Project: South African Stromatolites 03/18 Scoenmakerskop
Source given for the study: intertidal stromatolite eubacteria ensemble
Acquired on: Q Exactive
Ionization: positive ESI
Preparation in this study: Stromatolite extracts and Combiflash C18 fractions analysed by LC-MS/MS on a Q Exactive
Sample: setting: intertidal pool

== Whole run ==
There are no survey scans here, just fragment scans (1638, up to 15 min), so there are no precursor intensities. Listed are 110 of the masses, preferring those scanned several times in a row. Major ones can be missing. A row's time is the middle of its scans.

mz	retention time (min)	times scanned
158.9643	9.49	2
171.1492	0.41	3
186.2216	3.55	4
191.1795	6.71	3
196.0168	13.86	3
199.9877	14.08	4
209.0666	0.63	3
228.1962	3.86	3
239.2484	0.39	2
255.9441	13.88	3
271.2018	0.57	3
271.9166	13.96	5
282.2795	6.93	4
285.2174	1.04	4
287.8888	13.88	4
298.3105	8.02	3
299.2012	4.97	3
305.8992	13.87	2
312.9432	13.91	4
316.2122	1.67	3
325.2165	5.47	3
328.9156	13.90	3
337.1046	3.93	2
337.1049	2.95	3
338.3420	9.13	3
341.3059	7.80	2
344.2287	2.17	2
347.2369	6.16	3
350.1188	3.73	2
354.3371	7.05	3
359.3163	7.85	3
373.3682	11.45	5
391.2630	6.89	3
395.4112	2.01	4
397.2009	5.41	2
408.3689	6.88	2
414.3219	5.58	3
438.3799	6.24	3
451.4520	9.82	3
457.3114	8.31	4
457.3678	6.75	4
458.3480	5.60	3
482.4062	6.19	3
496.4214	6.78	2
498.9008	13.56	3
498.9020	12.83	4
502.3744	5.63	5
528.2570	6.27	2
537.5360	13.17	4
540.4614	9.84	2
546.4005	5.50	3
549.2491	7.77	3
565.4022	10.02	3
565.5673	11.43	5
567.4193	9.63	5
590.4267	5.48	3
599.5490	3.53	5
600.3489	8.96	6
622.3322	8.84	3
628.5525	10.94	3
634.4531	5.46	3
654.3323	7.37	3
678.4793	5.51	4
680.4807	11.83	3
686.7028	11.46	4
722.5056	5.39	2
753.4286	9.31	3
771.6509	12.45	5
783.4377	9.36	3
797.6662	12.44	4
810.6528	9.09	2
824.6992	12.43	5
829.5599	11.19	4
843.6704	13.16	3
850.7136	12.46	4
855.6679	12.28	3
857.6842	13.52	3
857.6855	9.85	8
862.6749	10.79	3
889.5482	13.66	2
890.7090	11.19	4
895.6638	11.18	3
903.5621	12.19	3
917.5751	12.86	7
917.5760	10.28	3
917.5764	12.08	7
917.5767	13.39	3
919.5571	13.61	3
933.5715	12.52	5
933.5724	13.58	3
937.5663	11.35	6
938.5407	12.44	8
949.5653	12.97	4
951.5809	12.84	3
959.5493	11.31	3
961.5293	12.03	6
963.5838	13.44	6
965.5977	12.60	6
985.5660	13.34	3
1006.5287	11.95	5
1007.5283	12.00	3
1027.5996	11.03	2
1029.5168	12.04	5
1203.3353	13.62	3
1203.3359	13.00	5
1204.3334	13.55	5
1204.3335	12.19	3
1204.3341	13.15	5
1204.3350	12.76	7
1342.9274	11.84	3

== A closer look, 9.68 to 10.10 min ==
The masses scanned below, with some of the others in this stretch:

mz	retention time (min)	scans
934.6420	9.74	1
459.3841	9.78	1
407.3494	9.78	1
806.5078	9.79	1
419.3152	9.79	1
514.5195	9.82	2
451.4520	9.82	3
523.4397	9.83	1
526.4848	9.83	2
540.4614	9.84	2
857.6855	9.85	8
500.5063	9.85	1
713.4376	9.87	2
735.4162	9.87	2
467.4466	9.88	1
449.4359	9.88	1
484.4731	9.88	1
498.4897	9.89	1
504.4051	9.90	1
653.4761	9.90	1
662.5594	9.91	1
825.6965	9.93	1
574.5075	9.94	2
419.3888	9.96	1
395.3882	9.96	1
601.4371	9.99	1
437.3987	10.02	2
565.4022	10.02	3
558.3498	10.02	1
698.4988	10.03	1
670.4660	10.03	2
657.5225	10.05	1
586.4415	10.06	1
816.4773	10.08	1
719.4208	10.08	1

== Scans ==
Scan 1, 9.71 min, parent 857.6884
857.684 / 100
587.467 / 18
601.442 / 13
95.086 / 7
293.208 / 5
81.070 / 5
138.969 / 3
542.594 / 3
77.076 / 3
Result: Best ion formula, uncertain: C51H94NaO8+.
Peaks:
  81.070 C6H9+
  95.086 C7H11+
  857.684 C51H94NaO8+ precursor

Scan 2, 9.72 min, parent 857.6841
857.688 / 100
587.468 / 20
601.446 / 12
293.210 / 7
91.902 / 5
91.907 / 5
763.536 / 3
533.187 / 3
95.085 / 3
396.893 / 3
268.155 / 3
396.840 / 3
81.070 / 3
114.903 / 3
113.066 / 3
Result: Best ion formula, uncertain: C51H94NaO8+.
Peaks:
  81.070 C6H9+
  95.085 C7H11+
  293.210 C18H29O3+
  587.468 C37H63O5+
  601.446 C35H62NaO6+
  857.688 C51H94NaO8+ precursor

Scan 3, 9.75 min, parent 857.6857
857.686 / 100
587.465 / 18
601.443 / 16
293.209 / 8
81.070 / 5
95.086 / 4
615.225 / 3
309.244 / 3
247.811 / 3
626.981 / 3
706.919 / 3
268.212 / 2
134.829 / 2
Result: Best ion formula, uncertain: C51H94NaO8+.
Peaks:
  81.070 C6H9+
  95.086 C7H11+
  293.209 C16H30NaO3+
  309.244 C19H33O3+
  587.465 C35H64NaO5+
  601.443 C35H62NaO6+
  857.686 C51H94NaO8+ precursor

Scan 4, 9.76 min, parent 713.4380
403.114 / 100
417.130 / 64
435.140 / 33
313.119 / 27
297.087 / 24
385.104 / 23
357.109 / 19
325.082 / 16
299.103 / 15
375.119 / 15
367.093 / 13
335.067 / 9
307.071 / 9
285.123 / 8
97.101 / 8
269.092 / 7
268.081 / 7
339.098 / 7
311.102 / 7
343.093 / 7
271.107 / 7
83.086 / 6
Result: Candidate ion formulas, none certain: C40H61N2O9+ 0.22. Low-mass fragments fit 97.101 C7H13+, 83.086 C6H11+.

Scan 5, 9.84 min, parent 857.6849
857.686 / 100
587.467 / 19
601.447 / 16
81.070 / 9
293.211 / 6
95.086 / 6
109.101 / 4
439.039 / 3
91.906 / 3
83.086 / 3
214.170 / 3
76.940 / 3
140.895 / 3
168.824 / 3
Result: Best ion formula, uncertain: C51H94NaO8+.
Peaks:
  81.070 C6H9+
  83.086 C6H11+
  95.086 C7H11+
  109.101 C8H13+
  293.211 C18H29O3+
  857.686 C51H94NaO8+ precursor

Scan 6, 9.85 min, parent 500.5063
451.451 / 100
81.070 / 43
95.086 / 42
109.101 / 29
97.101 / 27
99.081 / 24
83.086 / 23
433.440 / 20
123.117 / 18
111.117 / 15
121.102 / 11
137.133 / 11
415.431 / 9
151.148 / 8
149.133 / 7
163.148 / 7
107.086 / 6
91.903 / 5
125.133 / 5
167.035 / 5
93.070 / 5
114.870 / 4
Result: Low-mass fragments fit 163.148 C12H19+, 151.148 C11H19+, 149.133 C11H17+, 137.133 C10H17+, 123.117 C9H15+, 121.102 C9H13+, 111.117 C8H15+, 109.101 C8H13+, 107.086 C8H11+, 99.081 C6H11O+, 97.101 C7H13+, 95.086 C7H11+, 83.086 C6H11+, 81.070 C6H9+.

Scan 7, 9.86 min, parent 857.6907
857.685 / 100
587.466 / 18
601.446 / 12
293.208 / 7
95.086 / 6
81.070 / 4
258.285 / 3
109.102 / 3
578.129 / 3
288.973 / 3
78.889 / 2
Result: Low-mass fragments fit 109.102 C8H13+, 95.086 C7H11+, 81.070 C6H9+.

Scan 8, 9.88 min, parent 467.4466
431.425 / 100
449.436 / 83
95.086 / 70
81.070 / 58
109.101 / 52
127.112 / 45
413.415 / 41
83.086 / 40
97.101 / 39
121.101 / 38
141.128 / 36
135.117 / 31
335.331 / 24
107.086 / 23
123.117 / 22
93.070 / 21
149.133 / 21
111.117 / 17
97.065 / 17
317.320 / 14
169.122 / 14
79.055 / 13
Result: Ion C30H59O3+, likely [M+H]+ of C30H58O3; structure open.
Peaks:
  79.055 C6H7+
  81.070 C6H9+
  83.086 C6H11+
  93.070 C7H9+
  95.086 C7H11+
  97.065 C6H9O+
  97.101 C7H13+
  107.086 C8H11+
  109.101 C8H13+
  111.117 C8H15+
  121.101 C9H13+
  123.117 C9H15+
  127.112 C8H15O+
  135.117 C10H15+
  141.128 C9H17O+
  149.133 C11H17+
  169.122 C10H17O2+
  335.331 C23H43O+ (C7H16O2 lost)
  413.415 C30H53+ (3 H2O lost)
  431.425 C30H55O+ (2 H2O lost)
  449.436 C30H57O2+ (H2O lost)

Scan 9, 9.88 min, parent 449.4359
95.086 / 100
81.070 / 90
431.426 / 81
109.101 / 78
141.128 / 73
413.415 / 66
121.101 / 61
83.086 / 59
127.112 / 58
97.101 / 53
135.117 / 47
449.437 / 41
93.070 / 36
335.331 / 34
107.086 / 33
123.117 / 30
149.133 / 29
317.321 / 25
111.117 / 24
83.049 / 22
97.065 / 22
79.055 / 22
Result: Appears at about the same time as scan 8, and together they fit one molecule, C30H58O3, as [M+H]+ there and [M+H-H2O]+ here. So this ion is probably C30H57O2+.
Peaks:
  79.055 C6H7+
  81.070 C6H9+
  83.049 C5H7O+
  83.086 C6H11+
  93.070 C7H9+
  95.086 C7H11+
  97.065 C6H9O+
  97.101 C7H13+
  107.086 C8H11+
  109.101 C8H13+
  111.117 C8H15+
  121.101 C9H13+
  123.117 C9H15+
  127.112 C8H15O+
  135.117 C10H15+
  141.128 C9H17O+
  149.133 C11H17+
  317.321 C23H41+ (C7H16O2 lost)
  335.331 C23H43O+ (C7H14O lost)
  413.415 C30H53+ (2 H2O lost)
  431.426 C30H55O+ (H2O lost)
  449.437 C30H57O2+ precursor

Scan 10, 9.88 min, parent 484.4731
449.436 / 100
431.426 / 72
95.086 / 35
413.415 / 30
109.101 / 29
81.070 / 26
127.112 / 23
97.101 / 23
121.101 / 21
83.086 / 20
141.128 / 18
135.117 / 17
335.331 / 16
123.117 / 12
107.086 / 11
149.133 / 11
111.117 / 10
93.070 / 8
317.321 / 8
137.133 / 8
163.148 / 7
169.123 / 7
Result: Appears at about the same time as scan 8, and the two masses fit one molecule, C30H58O3, as [M+H]+ there and [M+NH4]+ here. So this ion is probably C30H62NO3+.
Peaks:
  81.070 C6H9+
  83.086 C6H11+
  93.070 C7H9+
  95.086 C7H11+
  97.101 C7H13+
  107.086 C8H11+
  109.101 C8H13+
  111.117 C8H15+
  121.101 C9H13+
  123.117 C9H15+
  127.112 C8H15O+
  135.117 C10H15+
  137.133 C10H17+
  141.128 C9H17O+
  149.133 C11H17+
  163.148 C12H19+
  169.123 C10H17O2+
  413.415 C30H53+
  431.426 C30H55O+ (2 H2O + NH3 lost)
  449.436 C30H57O2+ (H2O + NH3 lost)

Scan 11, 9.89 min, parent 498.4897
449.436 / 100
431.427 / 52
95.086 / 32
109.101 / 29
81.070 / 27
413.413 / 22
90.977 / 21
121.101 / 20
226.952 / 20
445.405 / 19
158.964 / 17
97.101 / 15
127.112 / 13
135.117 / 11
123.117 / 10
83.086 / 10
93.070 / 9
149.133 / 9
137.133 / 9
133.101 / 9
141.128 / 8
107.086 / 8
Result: Low-mass fragments fit 149.133 C11H17+, 141.128 C9H17O+, 137.133 C10H17+, 135.117 C10H15+, 133.101 C10H13+, 127.112 C8H15O+, 123.117 C9H15+, 121.101 C9H13+, 109.101 C8H13+, 107.086 C8H11+, 97.101 C7H13+, 95.086 C7H11+, 93.070 C7H9+, 83.086 C6H11+, 81.070 C6H9+.

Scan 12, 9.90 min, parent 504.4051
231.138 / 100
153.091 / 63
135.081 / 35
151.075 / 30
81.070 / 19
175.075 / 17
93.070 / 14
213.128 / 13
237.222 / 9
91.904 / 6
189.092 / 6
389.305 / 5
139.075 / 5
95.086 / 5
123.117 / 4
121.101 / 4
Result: The ion is C31H54NO4+.
Peaks:
  81.070 C6H9+
  93.070 C7H9+
  95.086 C7H11+
  121.101 C9H13+
  123.117 C9H15+
  135.081 C9H11O+
  139.075 C8H11O2+
  151.075 C9H11O2+
  153.091 C9H13O2+
  175.075 C11H11O2+
  189.092 C12H13O2+
  213.128 C15H17O+
  231.138 C15H19O2+
  237.222 C16H29O+
  389.305 C25H41O3+ (C6H13NO lost)

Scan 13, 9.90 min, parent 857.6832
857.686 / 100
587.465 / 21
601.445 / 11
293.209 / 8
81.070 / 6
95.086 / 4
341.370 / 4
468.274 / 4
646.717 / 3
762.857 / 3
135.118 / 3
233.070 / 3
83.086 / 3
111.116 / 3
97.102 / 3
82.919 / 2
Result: Best ion formula, uncertain: C51H94NaO8+.
Peaks:
  81.070 C6H9+
  83.086 C6H11+
  95.086 C7H11+
  97.102 C7H13+
  111.116 C8H15+
  135.118 C10H15+
  293.209 C16H30NaO3+
  587.465 C35H64NaO5+
  601.445 C35H62NaO6+
  857.686 C51H94NaO8+ precursor

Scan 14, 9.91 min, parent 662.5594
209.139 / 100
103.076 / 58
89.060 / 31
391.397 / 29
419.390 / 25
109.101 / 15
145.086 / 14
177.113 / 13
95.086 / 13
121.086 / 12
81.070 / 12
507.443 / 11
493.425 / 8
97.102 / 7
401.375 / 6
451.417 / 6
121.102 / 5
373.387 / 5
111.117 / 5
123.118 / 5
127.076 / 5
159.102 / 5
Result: Candidate ion formulas, none certain: C36H77N3O5P+ 0.25. Low-mass fragments fit 145.086 C7H13O3+, 121.102 C9H13+, 121.086 C5H13O3+, 109.101 C8H13+, 103.076 C5H11O2+, 97.102 C7H13+, 95.086 C7H11+, 89.060 C4H9O2+, 81.070 C6H9+. Possible markers: 89.060 (polyethylene glycol unit).

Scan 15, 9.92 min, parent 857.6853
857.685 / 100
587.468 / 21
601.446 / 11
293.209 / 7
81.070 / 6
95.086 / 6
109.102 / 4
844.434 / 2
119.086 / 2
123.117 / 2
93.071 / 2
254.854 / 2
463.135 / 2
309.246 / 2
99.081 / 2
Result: Best ion formula, uncertain: C51H94NaO8+.
Peaks:
  81.070 C6H9+
  93.071 C7H9+
  95.086 C7H11+
  99.081 C6H11O+
  109.102 C8H13+
  119.086 C9H11+
  123.117 C9H15+
  293.209 C16H30NaO3+
  601.446 C35H62NaO6+
  857.685 C51H94NaO8+ precursor

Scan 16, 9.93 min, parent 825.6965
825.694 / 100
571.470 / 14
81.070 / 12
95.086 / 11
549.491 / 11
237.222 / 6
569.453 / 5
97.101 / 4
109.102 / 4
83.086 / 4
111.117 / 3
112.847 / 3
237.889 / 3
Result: Best ion formula, uncertain: C51H94NaO6+. Another ion of the same compound would help confirm this.
Peaks:
  81.070 C6H9+
  83.086 C6H11+
  95.086 C7H11+
  97.101 C7H13+
  109.102 C8H13+
  111.117 C8H15+
  237.222 C16H29O+
  569.453 C35H62NaO4+
  571.470 C35H64NaO4+
  825.694 C51H94NaO6+ precursor

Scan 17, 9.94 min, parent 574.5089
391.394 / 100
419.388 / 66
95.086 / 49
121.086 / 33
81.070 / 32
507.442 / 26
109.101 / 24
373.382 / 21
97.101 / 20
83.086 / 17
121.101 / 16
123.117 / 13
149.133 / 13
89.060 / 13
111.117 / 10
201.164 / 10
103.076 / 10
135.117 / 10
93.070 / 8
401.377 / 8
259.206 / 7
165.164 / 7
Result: Low-mass fragments fit 165.164 C12H21+, 149.133 C11H17+, 135.117 C10H15+, 123.117 C9H15+, 121.101 C9H13+, 121.086 C5H13O3+, 111.117 C8H15+, 109.101 C8H13+, 103.076 C5H11O2+, 97.101 C7H13+, 95.086 C7H11+, 93.070 C7H9+, 89.060 C4H9O2+, 83.086 C6H11+, 81.070 C6H9+.

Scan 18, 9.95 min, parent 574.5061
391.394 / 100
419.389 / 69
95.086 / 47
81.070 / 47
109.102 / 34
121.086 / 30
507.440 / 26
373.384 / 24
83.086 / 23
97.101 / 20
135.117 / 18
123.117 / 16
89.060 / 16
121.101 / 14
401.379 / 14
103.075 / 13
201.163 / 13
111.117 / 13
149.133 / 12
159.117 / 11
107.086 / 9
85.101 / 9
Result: Candidate ion formulas, none certain: C33H68NO6+ 0.13. Low-mass fragments fit 159.117 C12H15+, 149.133 C11H17+, 135.117 C10H15+, 123.117 C9H15+, 121.101 C9H13+, 121.086 C5H13O3+, 111.117 C8H15+, 109.102 C8H13+, 107.086 C8H11+, 103.075 C5H11O2+, 97.101 C7H13+, 95.086 C7H11+, 89.060 C4H9O2+, 85.101 C6H13+, 83.086 C6H11+, 81.070 C6H9+. Possible markers: 89.060 (polyethylene glycol unit).

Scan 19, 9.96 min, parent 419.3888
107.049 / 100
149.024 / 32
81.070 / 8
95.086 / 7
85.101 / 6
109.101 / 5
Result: Best ion formula, uncertain: C28H51O2+.
Peaks:
  81.070 C6H9+
  85.101 C6H13+
  95.086 C7H11+
  107.049 C7H7O+
  109.101 C8H13+
Chance of each structure for C28H50O2 [M+H]+:
  2-(4-icosylphenoxy)ethanol, CCCCCCCCCCCCCCCCCCCCc1ccc(OCCO)cc1, p=0.34
  1-(2-dodecoxyethoxy)-4-octylbenzene, CCCCCCCCCCCCOCCOc1ccc(CCCCCCCC)cc1, p=0.07
  4-(2-methyl-2-octadecoxypropyl)phenol, CCCCCCCCCCCCCCCCCCOC(C)(C)Cc1ccc(O)cc1, p=0.04
  not listed, p=0.55

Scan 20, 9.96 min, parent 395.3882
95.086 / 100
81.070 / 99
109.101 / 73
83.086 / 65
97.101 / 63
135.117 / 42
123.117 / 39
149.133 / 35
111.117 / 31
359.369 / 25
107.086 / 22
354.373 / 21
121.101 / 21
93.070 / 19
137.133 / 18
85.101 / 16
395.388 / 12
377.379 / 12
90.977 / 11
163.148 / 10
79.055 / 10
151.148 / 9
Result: The ion is C26H51O2+.
Peaks:
  79.055 C6H7+
  81.070 C6H9+
  83.086 C6H11+
  85.101 C6H13+
  93.070 C7H9+
  95.086 C7H11+
  97.101 C7H13+
  107.086 C8H11+
  109.101 C8H13+
  111.117 C8H15+
  121.101 C9H13+
  123.117 C9H15+
  135.117 C10H15+
  137.133 C10H17+
  149.133 C11H17+
  151.148 C11H19+
  163.148 C12H19+
  359.369 C26H47+ (2 H2O lost)
  377.379 C26H49O+ (H2O lost)
  395.388 C26H51O2+ precursor

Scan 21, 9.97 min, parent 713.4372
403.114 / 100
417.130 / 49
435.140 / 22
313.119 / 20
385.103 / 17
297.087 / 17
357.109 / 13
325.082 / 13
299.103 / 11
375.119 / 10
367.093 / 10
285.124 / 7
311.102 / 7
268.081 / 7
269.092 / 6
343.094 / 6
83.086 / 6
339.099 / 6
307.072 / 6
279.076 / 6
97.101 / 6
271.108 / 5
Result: Candidate ion formulas, none certain: C40H61N2O9+ 0.21. Low-mass fragments fit 97.101 C7H13+, 83.086 C6H11+.

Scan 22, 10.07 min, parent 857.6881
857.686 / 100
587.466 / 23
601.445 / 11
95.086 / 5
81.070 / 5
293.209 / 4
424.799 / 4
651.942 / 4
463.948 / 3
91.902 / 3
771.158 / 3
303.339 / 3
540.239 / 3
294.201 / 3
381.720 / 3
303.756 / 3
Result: Best ion formula, uncertain: C51H94NaO8+.
Peaks:
  81.070 C6H9+
  95.086 C7H11+
  293.209 C16H30NaO3+
  601.445 C35H62NaO6+
  857.686 C51H94NaO8+ precursor

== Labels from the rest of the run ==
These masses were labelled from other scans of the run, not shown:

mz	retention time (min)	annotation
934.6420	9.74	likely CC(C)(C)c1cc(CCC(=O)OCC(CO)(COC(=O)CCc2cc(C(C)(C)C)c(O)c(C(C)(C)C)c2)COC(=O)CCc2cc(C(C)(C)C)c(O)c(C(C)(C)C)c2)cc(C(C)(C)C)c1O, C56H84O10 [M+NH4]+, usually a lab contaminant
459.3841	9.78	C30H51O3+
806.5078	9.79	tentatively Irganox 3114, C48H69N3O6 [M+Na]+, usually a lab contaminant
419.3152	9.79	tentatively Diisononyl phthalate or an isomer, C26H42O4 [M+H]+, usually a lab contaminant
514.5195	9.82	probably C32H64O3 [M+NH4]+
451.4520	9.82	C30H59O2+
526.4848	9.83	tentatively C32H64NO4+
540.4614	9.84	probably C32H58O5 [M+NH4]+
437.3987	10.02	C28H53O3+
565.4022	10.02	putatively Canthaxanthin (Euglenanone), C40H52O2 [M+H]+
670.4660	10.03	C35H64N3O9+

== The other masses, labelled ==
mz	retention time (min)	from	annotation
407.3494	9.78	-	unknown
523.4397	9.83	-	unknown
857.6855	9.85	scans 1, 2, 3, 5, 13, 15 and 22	tentatively C51H94NaO8+
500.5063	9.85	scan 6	unknown
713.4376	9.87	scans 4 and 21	unknown
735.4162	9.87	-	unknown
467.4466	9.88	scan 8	probably C30H58O3 [M+H]+
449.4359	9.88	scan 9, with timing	probably [M+H-H2O]+ of the molecule that gives 467.4466 (C30H58O3)
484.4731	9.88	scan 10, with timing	probably [M+NH4]+ of the molecule that gives 467.4466 (C30H58O3)
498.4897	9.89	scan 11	unknown
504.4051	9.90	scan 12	C31H54NO4+
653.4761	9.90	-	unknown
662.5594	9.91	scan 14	unknown
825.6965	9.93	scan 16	tentatively C51H94NaO6+
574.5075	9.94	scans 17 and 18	unknown
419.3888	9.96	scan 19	tentatively C28H51O2+
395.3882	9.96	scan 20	C26H51O2+
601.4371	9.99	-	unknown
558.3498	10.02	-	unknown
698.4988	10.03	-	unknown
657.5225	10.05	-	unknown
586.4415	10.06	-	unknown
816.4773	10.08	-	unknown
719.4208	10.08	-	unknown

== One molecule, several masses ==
- At 9.88 min, 3 masses probably come from one molecule, C30H58O3: 467.4466 [M+H]+, 484.4731 [M+NH4]+ and 449.4359 [M+H-H2O]+.